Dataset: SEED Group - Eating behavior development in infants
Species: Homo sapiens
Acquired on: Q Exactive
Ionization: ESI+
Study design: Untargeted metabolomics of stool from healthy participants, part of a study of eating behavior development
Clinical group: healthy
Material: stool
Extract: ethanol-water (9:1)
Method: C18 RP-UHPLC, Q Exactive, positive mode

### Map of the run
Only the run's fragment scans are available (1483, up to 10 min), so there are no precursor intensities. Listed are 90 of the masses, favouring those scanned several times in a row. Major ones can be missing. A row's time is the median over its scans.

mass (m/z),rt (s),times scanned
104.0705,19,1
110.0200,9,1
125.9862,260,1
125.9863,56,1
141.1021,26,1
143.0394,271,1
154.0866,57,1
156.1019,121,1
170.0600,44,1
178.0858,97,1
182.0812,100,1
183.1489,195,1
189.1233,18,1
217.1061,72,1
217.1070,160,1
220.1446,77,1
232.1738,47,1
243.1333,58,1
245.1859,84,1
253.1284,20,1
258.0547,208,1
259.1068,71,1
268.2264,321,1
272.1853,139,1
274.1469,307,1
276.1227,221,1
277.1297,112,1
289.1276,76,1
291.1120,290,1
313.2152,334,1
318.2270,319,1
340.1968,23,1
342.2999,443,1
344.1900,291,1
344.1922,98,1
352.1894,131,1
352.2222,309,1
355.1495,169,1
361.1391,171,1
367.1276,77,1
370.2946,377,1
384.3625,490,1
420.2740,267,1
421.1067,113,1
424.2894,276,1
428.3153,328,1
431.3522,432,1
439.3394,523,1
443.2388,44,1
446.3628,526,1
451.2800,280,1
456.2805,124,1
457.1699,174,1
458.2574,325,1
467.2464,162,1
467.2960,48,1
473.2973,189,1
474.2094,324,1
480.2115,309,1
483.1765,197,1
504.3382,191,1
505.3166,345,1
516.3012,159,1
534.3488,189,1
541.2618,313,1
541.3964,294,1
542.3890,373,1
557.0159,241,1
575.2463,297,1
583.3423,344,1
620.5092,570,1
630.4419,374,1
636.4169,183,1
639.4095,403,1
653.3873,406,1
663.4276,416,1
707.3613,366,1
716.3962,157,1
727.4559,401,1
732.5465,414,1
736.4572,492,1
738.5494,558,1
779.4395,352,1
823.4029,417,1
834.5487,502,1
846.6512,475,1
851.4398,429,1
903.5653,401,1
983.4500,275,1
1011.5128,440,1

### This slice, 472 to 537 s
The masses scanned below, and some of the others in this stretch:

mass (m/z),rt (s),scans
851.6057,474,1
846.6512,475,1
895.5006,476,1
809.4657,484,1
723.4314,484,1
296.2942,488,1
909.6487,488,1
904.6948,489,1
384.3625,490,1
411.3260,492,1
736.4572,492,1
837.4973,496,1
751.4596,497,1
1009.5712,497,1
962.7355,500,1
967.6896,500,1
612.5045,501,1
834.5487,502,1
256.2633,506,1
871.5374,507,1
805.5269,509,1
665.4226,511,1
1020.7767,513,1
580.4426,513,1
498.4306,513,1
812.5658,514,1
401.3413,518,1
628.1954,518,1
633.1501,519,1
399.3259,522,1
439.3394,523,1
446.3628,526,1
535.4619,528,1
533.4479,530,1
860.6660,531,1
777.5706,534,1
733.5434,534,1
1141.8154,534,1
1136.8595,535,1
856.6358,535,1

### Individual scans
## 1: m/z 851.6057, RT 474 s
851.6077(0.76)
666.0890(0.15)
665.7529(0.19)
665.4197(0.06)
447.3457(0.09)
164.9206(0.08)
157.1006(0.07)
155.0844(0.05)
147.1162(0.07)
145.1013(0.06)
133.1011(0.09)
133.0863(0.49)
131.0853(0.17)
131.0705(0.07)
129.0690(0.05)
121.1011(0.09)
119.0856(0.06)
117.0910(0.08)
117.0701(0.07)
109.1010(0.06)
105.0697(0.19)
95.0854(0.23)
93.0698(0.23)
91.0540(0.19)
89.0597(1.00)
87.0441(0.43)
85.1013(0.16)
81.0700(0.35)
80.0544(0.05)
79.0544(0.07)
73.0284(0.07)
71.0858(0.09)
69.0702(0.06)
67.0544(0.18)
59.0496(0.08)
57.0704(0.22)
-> By mass alone: 157.1006 C12H13+, 147.1162 C11H15+, 145.1013 C11H13+, 131.0853 C10H11+, 131.0705 C6H11O3+, 121.1011 C9H13+, 119.0856 C9H11+, 117.0701 C9H9+, 109.1010 C8H13+, 105.0697 C8H9+, 95.0854 C7H11+, 93.0698 C7H9+, 91.0540 C7H7+, 89.0597 C4H9O2+, 87.0441 C4H7O2+, 85.1013 C6H13+, 81.0700 C6H9+, 79.0544 C6H7+, 73.0284 C3H5O2+, 71.0858 C5H11+, 69.0702 C5H9+, 67.0544 C5H7+, 59.0496 C3H7O+, 57.0704 C4H9+. Formula: undetermined. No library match.

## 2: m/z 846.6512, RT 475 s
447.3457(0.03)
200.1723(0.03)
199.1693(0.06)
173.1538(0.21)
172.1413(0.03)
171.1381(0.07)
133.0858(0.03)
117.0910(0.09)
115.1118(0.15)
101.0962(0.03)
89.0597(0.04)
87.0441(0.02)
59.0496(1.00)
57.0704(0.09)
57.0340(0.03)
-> By mass alone: 173.1538 C10H21O2+, 171.1381 C10H19O2+, 115.1118 C7H15O+, 59.0496 C3H7O+, 57.0704 C4H9+. Formula: undetermined. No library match.

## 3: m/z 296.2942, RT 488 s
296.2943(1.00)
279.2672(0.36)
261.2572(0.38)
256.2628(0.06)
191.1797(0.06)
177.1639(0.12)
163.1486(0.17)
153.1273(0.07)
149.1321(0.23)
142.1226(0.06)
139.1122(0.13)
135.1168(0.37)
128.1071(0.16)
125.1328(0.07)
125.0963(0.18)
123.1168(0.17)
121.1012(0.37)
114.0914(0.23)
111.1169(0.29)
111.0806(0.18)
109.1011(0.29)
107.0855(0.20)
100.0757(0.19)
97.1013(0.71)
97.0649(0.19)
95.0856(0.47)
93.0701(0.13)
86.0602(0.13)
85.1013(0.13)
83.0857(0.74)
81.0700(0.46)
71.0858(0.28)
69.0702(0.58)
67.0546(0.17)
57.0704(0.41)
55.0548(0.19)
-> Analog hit: FA 22:1 amide | [M+H]+ | delta -42.0470 | -C3H6. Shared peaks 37, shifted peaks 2. Likely C19H37NO, observed as [M+H]+. Most simply C3H6 fewer (shorter chain), position undetermined.
Peaks:
- 55.0548: C4H7+
- 57.0704: C4H9+
- 67.0546: C5H7+
- 69.0702: C5H9+
- 71.0858: C5H11+
- 81.0700: C6H9+
- 83.0857: C6H11+
- 85.1013: C6H13+
- 86.0602: C4H8NO+
- 93.0701: C7H9+
- 95.0856: C7H11+
- 97.0649: C6H9O+
- 97.1013: C7H13+
- 100.0757: C5H10NO+
- 107.0855: C8H11+
- 109.1011: C8H13+
- 111.0806: C7H11O+
- 111.1169: C8H15+
- 114.0914: C6H12NO+
- 121.1012: C9H13+
- 123.1168: C9H15+
- 125.0963: C8H13O+
- 125.1328: C9H17+
- 128.1071: C7H14NO+
- 135.1168: C10H15+
- 139.1122: C9H15O+
- 142.1226: C8H16NO+
- 149.1321: C11H17+
- 261.2572: C19H33+ (loss of H2O + NH3)
- 279.2672: C19H35O+ (loss of NH3)
- 296.2943: C19H38NO+ (precursor)

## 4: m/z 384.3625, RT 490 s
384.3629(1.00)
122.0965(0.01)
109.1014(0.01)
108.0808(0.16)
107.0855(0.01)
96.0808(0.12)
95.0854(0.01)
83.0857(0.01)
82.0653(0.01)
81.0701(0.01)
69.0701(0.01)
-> C27H46N+; most likely C27H45N as [M+H]+. No structure assigned. Class: Steroids and steroid derivatives.
Peaks:
- 81.0701: C6H9+
- 82.0653: C5H8N+
- 95.0854: C7H11+
- 96.0808: C6H10N+
- 108.0808: C7H10N+
- 109.1014: C8H13+
- 122.0965: C8H12N+
- 384.3629: C27H46N+ (precursor)
Ranked candidates for C27H45N [M+H]+:
- 0.17 CC(C)CCCC(C)C1CCC2C3CCC4=CC(=N)CCC4(C)C3CCC12C (in silico)
- 0.83 none of these

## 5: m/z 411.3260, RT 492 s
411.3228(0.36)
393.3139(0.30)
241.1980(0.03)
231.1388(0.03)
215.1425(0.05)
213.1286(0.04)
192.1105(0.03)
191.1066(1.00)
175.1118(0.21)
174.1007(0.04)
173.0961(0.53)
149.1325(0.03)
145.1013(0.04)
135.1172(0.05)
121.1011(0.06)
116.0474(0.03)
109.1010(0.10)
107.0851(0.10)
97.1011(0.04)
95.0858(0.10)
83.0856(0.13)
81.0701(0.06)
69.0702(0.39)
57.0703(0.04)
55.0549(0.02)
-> Ion formula C28H43O2+; adduct and structure open. Class: Steroids and steroid derivatives.
Peaks:
- 57.0703: C4H9+
- 69.0702: C5H9+
- 81.0701: C6H9+
- 83.0856: C6H11+
- 95.0858: C7H11+
- 97.1011: C7H13+
- 107.0851: C8H11+
- 109.1010: C8H13+
- 121.1011: C9H13+
- 135.1172: C10H15+
- 173.0961: C12H13O+
- 175.1118: C12H15O+
- 191.1066: C12H15O2+
- 215.1425: C15H19O+
- 393.3139: C28H41O+ (loss of H2O)
- 411.3228: C28H43O2+ (precursor)
Ranked candidates:
- 0.26 Ergosterol peroxide, CC(C)C(C)C=CC(C)C1CCC2C1(C)CCC1C23C=CC2(CC(O)CCC12C)OO3 as [M+H-H2O]+
- 0.12 C=C(CCC(C)C1CCC2C3=C(CCC21C)C1(C)CCC(O)CC1=CC3=O)C(C)C as [M+H]+ (in silico)
- 0.62 none of these

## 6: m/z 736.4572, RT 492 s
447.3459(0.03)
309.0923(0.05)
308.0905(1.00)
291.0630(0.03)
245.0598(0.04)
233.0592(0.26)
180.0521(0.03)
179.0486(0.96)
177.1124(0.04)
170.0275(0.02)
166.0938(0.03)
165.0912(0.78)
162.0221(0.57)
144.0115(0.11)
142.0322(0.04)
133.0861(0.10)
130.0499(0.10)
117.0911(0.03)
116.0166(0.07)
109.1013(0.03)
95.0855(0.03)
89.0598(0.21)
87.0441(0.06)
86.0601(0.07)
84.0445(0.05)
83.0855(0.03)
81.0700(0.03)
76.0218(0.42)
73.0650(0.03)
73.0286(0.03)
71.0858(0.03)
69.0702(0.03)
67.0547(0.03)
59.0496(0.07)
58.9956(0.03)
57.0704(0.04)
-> Ion formula C39H66N3O8S+; adduct and structure open.
Peaks:
- 59.0496: C3H7O+
- 76.0218: C2H6NS+
- 84.0445: C4H6NO+
- 86.0601: C4H8NO+
- 87.0441: C4H7O2+
- 116.0166: C4H6NOS+
- 130.0499: C5H8NO3+
- 144.0115: C5H6NO2S+
- 162.0221: C5H8NO3S+
- 165.0912: C10H13O2+

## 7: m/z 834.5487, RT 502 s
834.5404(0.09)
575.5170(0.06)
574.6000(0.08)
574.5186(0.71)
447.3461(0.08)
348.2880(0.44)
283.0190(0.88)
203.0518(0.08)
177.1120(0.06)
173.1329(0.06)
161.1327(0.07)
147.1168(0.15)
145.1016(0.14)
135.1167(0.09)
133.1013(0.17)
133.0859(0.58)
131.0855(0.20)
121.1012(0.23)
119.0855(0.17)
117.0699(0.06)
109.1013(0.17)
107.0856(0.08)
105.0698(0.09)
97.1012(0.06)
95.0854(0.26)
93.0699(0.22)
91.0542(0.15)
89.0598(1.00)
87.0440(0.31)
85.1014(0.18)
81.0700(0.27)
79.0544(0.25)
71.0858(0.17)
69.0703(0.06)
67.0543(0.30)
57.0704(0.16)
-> By mass alone: 173.1329 C13H17+, 161.1327 C12H17+, 147.1168 C11H15+, 145.1016 C11H13+, 135.1167 C10H15+, 131.0855 C10H11+, 121.1012 C9H13+, 119.0855 C9H11+, 117.0699 C9H9+, 109.1013 C8H13+, 107.0856 C8H11+, 105.0698 C8H9+, 97.1012 C7H13+, 95.0854 C7H11+, 93.0699 C7H9+, 91.0542 C7H7+, 89.0598 C4H9O2+, 87.0440 C4H7O2+, 85.1014 C6H13+, 81.0700 C6H9+, 79.0544 C6H7+, 71.0858 C5H11+, 69.0703 C5H9+, 67.0543 C5H7+, 57.0704 C4H9+. Formula: undetermined. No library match.

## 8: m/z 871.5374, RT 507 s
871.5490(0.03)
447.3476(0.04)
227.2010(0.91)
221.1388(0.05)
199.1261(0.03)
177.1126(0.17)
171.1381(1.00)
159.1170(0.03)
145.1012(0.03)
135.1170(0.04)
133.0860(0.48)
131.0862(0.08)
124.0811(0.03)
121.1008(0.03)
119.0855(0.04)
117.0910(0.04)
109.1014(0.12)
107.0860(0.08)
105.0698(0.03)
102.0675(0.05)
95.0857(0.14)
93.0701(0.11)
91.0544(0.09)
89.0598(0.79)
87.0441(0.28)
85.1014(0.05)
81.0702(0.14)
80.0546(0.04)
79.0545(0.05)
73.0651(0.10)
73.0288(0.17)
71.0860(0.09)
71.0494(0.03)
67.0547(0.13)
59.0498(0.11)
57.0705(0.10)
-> By mass alone: 171.1381 C10H19O2+, 131.0862 C10H11+, 109.1014 C8H13+, 107.0860 C8H11+, 95.0857 C7H11+, 93.0701 C7H9+, 91.0544 C7H7+, 89.0598 C4H9O2+, 87.0441 C4H7O2+, 81.0702 C6H9+, 73.0651 C4H9O+, 73.0288 C3H5O2+, 71.0860 C5H11+, 67.0547 C5H7+, 59.0498 C3H7O+, 57.0705 C4H9+. Formula: undetermined. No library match.

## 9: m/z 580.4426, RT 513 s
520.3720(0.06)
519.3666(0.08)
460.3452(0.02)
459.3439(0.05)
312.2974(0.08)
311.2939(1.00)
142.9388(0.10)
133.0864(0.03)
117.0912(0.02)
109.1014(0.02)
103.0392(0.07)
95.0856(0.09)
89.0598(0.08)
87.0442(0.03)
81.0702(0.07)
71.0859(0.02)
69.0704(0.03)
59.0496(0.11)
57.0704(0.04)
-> C30H62NO9+; most likely C30H58O9 as [M+NH4]+. No structure assigned.
Peaks:
- 57.0704: C4H9+
- 59.0496: C3H7O+
- 81.0702: C6H9+
- 89.0598: C4H9O2+
- 95.0856: C7H11+
- 103.0392: C4H7O3+
- 311.2939: C20H39O2+
Ranked candidates for C30H58O9 [M+NH4]+:
- 0.12 CCCCCCCCCCCCCCCCCC(=O)OCCOCCOCCOCCOCCOCC(=O)O
- 0.88 none of these

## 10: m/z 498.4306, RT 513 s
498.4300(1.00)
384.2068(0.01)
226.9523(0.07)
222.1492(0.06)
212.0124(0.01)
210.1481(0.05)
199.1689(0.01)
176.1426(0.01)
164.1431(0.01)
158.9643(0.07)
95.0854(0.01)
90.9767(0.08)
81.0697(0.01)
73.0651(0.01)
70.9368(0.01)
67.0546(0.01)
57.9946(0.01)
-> By mass alone: 164.1431 C11H18N+, 95.0854 C7H11+, 81.0697 C6H9+, 73.0651 C4H9O+, 67.0546 C5H7+. Formula: undetermined. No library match.

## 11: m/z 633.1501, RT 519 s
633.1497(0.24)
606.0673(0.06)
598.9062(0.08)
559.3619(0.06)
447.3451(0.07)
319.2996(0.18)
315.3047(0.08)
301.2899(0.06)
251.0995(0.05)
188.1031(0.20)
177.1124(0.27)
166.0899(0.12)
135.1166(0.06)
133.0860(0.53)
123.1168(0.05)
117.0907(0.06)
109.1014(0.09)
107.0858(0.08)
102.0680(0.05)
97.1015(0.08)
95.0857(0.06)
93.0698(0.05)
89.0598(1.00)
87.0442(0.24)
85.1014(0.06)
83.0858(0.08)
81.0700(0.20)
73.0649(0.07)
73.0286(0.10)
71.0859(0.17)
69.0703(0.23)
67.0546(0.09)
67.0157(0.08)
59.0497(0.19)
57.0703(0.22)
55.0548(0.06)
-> By mass alone: 135.1166 C10H15+, 123.1168 C9H15+, 109.1014 C8H13+, 107.0858 C8H11+, 97.1015 C7H13+, 95.0857 C7H11+, 93.0698 C7H9+, 89.0598 C4H9O2+, 87.0442 C4H7O2+, 85.1014 C6H13+, 83.0858 C6H11+, 81.0700 C6H9+, 73.0649 C4H9O+, 73.0286 C3H5O2+, 71.0859 C5H11+, 69.0703 C5H9+, 67.0546 C5H7+, 59.0497 C3H7O+, 57.0703 C4H9+, 55.0548 C4H7+. Formula: undetermined. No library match.

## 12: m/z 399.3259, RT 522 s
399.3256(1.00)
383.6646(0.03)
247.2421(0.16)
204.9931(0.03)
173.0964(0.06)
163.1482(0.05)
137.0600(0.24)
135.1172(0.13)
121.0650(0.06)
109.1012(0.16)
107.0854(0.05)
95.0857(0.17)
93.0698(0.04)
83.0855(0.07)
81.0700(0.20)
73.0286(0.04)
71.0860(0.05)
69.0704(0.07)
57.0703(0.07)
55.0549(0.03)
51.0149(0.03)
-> Tentative composition C27H43O2+.
Peaks:
- 55.0549: C4H7+
- 57.0703: C4H9+
- 69.0704: C5H9+
- 71.0860: C5H11+
- 73.0286: C3H5O2+
- 81.0700: C6H9+
- 83.0855: C6H11+
- 93.0698: C7H9+
- 95.0857: C7H11+
- 107.0854: C8H11+
- 109.1012: C8H13+
- 121.0650: C8H9O+
- 135.1172: C10H15+
- 137.0600: C8H9O2+
- 163.1482: C12H19+
- 173.0964: C12H13O+
- 247.2421: C18H31+
- 399.3256: C27H43O2+ (precursor)
Ranked candidates for C27H42O2 [M+H]+:
- 0.16 CC(C)CCCC(C)C1CCC2C3CCC45OC4C(=O)C=CC5(C)C3CCC12C
- 0.12 CC(C)CCCC(C)C1CCC2C3CC=C4C(=O)C(=O)CCC4(C)C3CCC12C
- 0.07 CC(C)CCCC(C)C1CCC2C3CC=C4CC(=O)C(=O)CC4(C)C3CCC12C
- 0.07 25-hydroxycholest-1,4-dien-3-one, CC(CCCC(C)(C)O)C1CCC2C3CCC4=CC(=O)C=CC4(C)C3CCC12C
- 0.06 CC(C)CCCC(C)C1CCC2C3CC=C4C(=O)C(O)=CCC4(C)C3CCC12C
- 0.52 none of these

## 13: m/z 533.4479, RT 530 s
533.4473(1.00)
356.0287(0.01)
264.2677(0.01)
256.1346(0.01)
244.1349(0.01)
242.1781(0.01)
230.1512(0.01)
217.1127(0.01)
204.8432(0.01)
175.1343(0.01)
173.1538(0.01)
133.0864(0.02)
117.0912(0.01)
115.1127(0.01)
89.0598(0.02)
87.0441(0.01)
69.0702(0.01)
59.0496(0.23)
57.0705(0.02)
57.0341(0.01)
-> By mass alone: 117.0912 C6H13O2+, 89.0598 C4H9O2+, 59.0496 C3H7O+, 57.0705 C4H9+. Formula: undetermined. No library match.

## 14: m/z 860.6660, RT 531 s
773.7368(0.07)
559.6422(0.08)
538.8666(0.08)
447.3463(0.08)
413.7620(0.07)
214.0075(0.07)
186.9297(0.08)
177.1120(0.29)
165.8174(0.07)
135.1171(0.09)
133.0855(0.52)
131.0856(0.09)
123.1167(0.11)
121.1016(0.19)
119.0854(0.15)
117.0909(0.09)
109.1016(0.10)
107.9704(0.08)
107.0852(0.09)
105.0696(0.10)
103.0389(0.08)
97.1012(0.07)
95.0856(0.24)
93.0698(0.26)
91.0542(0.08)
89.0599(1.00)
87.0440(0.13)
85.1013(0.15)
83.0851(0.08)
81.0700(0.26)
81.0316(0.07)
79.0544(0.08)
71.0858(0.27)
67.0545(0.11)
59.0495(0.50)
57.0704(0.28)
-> Tentative composition C44H94NO14+.
Peaks:
- 57.0704: C4H9+
- 59.0495: C3H7O+
- 67.0545: C5H7+
- 71.0858: C5H11+
- 79.0544: C6H7+
- 81.0700: C6H9+
- 83.0851: C6H11+
- 85.1013: C6H13+
- 87.0440: C4H7O2+
- 89.0599: C4H9O2+
- 91.0542: C7H7+
- 93.0698: C7H9+
- 95.0856: C7H11+
- 97.1012: C7H13+
- 103.0389: C4H7O3+
- 105.0696: C8H9+
- 107.0852: C8H11+
- 109.1016: C8H13+
- 117.0909: C6H13O2+
- 119.0854: C9H11+
- 121.1016: C9H13+
- 123.1167: C9H15+
- 131.0856: C10H11+
- 135.1171: C10H15+
- 177.1120: C8H17O4+
- 447.3463: C28H47O4+
Ranked candidates for C44H90O14 [M+NH4]+:
- 0.16 CCCCCCCCCCCCCCCCCCOCCOCCOCCOCCOCCOCCOCCOCCOCCOCCOCCOCCOCCO
- 0.84 none of these

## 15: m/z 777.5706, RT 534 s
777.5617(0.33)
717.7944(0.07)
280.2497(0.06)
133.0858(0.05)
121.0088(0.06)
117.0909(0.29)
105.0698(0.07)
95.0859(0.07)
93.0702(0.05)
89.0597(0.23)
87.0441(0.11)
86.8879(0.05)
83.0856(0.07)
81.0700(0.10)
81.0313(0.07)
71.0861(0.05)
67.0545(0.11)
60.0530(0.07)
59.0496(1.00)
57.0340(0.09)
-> [M+Na]+ of C40H82O12; a weak lead is CCCCCCCCCCCCCCCCCCOCCOCCOCCOCCOCCOCCOCCOCCOCCOCCOCCO or something close to it. Class: Organooxygen compounds. Another ion of the same compound would help confirm this.
Peaks:
- 57.0340: C3H5O+
- 59.0496: C3H7O+
- 67.0545: C5H7+
- 71.0861: C5H11+
- 81.0313: C3H6NaO+
- 81.0700: C6H9+
- 83.0856: C6H11+
- 87.0441: C4H7O2+
- 89.0597: C4H9O2+
- 93.0702: C7H9+
- 95.0859: C7H11+
- 105.0698: C8H9+
- 117.0909: C6H13O2+
- 777.5617: C40H82NaO12+ (precursor)

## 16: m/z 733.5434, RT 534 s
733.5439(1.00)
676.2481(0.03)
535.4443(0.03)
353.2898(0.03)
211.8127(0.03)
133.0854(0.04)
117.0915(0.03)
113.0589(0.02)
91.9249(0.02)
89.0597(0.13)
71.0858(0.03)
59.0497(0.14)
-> [M+Na]+ of C38H78O11; a weak lead is CCCCCCCCCCCCCCCCCCOCCOCCOCCOCCOCCOCCOCCOCCOCCOCCO or something close to it. Class: Organooxygen compounds. Another ion of the same compound would help confirm this.
Peaks:
- 59.0497: C3H7O+
- 71.0858: C5H11+
- 113.0589: C6H9O2+
- 117.0915: C6H13O2+
- 733.5439: C38H78NaO11+ (precursor)

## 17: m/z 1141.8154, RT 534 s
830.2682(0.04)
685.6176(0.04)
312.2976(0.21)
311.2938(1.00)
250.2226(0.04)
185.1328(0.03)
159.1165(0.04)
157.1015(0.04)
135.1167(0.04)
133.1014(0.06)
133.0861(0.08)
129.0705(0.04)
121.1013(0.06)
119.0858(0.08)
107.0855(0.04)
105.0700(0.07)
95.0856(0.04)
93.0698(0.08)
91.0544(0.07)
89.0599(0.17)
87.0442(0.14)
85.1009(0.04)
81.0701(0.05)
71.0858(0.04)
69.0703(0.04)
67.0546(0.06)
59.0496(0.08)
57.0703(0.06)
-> By mass alone: 121.1013 C9H13+, 119.0858 C9H11+, 105.0700 C8H9+, 93.0698 C7H9+, 91.0544 C7H7+, 89.0599 C4H9O2+, 87.0442 C4H7O2+, 81.0701 C6H9+, 67.0546 C5H7+, 59.0496 C3H7O+, 57.0703 C4H9+. Formula: undetermined. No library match.

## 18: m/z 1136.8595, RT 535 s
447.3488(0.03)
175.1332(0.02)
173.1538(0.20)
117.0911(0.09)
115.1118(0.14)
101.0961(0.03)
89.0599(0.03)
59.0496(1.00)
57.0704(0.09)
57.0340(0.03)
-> By mass alone: 173.1538 C10H21O2+, 117.0911 C6H13O2+, 115.1118 C7H15O+, 59.0496 C3H7O+, 57.0704 C4H9+. Formula: undetermined. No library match.

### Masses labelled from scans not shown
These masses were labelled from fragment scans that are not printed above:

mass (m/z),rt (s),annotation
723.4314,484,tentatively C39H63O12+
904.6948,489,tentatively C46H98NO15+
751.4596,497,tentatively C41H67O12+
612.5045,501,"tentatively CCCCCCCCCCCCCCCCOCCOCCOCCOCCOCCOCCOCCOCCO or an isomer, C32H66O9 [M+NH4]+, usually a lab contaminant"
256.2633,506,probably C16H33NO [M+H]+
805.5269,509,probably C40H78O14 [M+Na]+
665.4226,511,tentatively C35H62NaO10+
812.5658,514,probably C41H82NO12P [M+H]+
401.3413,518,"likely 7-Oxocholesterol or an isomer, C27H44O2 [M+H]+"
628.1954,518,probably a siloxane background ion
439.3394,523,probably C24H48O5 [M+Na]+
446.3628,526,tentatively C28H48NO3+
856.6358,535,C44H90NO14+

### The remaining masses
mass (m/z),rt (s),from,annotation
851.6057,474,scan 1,unknown
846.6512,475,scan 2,unknown
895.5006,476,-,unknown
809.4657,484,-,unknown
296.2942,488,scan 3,probably C19H37NO [M+H]+
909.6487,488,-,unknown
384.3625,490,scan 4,probably C27H45N [M+H]+
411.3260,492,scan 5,C28H43O2+
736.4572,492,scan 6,C39H66N3O8S+
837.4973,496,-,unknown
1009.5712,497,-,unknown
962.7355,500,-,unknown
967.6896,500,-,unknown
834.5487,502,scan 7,unknown
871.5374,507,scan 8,unknown
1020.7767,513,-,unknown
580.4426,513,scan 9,probably C30H58O9 [M+NH4]+
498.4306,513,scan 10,unknown
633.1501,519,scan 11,unknown
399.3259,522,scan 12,tentatively C27H43O2+
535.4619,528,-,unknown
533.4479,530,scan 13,unknown
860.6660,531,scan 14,tentatively C44H94NO14+
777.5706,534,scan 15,"tentatively CCCCCCCCCCCCCCCCCCOCCOCCOCCOCCOCCOCCOCCOCCOCCOCCOCCO or an isomer, C40H82O12 [M+Na]+, usually a lab contaminant"
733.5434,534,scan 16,"tentatively CCCCCCCCCCCCCCCCCCOCCOCCOCCOCCOCCOCCOCCOCCOCCOCCO or an isomer, C38H78O11 [M+Na]+, usually a lab contaminant"
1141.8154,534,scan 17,unknown
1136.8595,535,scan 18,unknown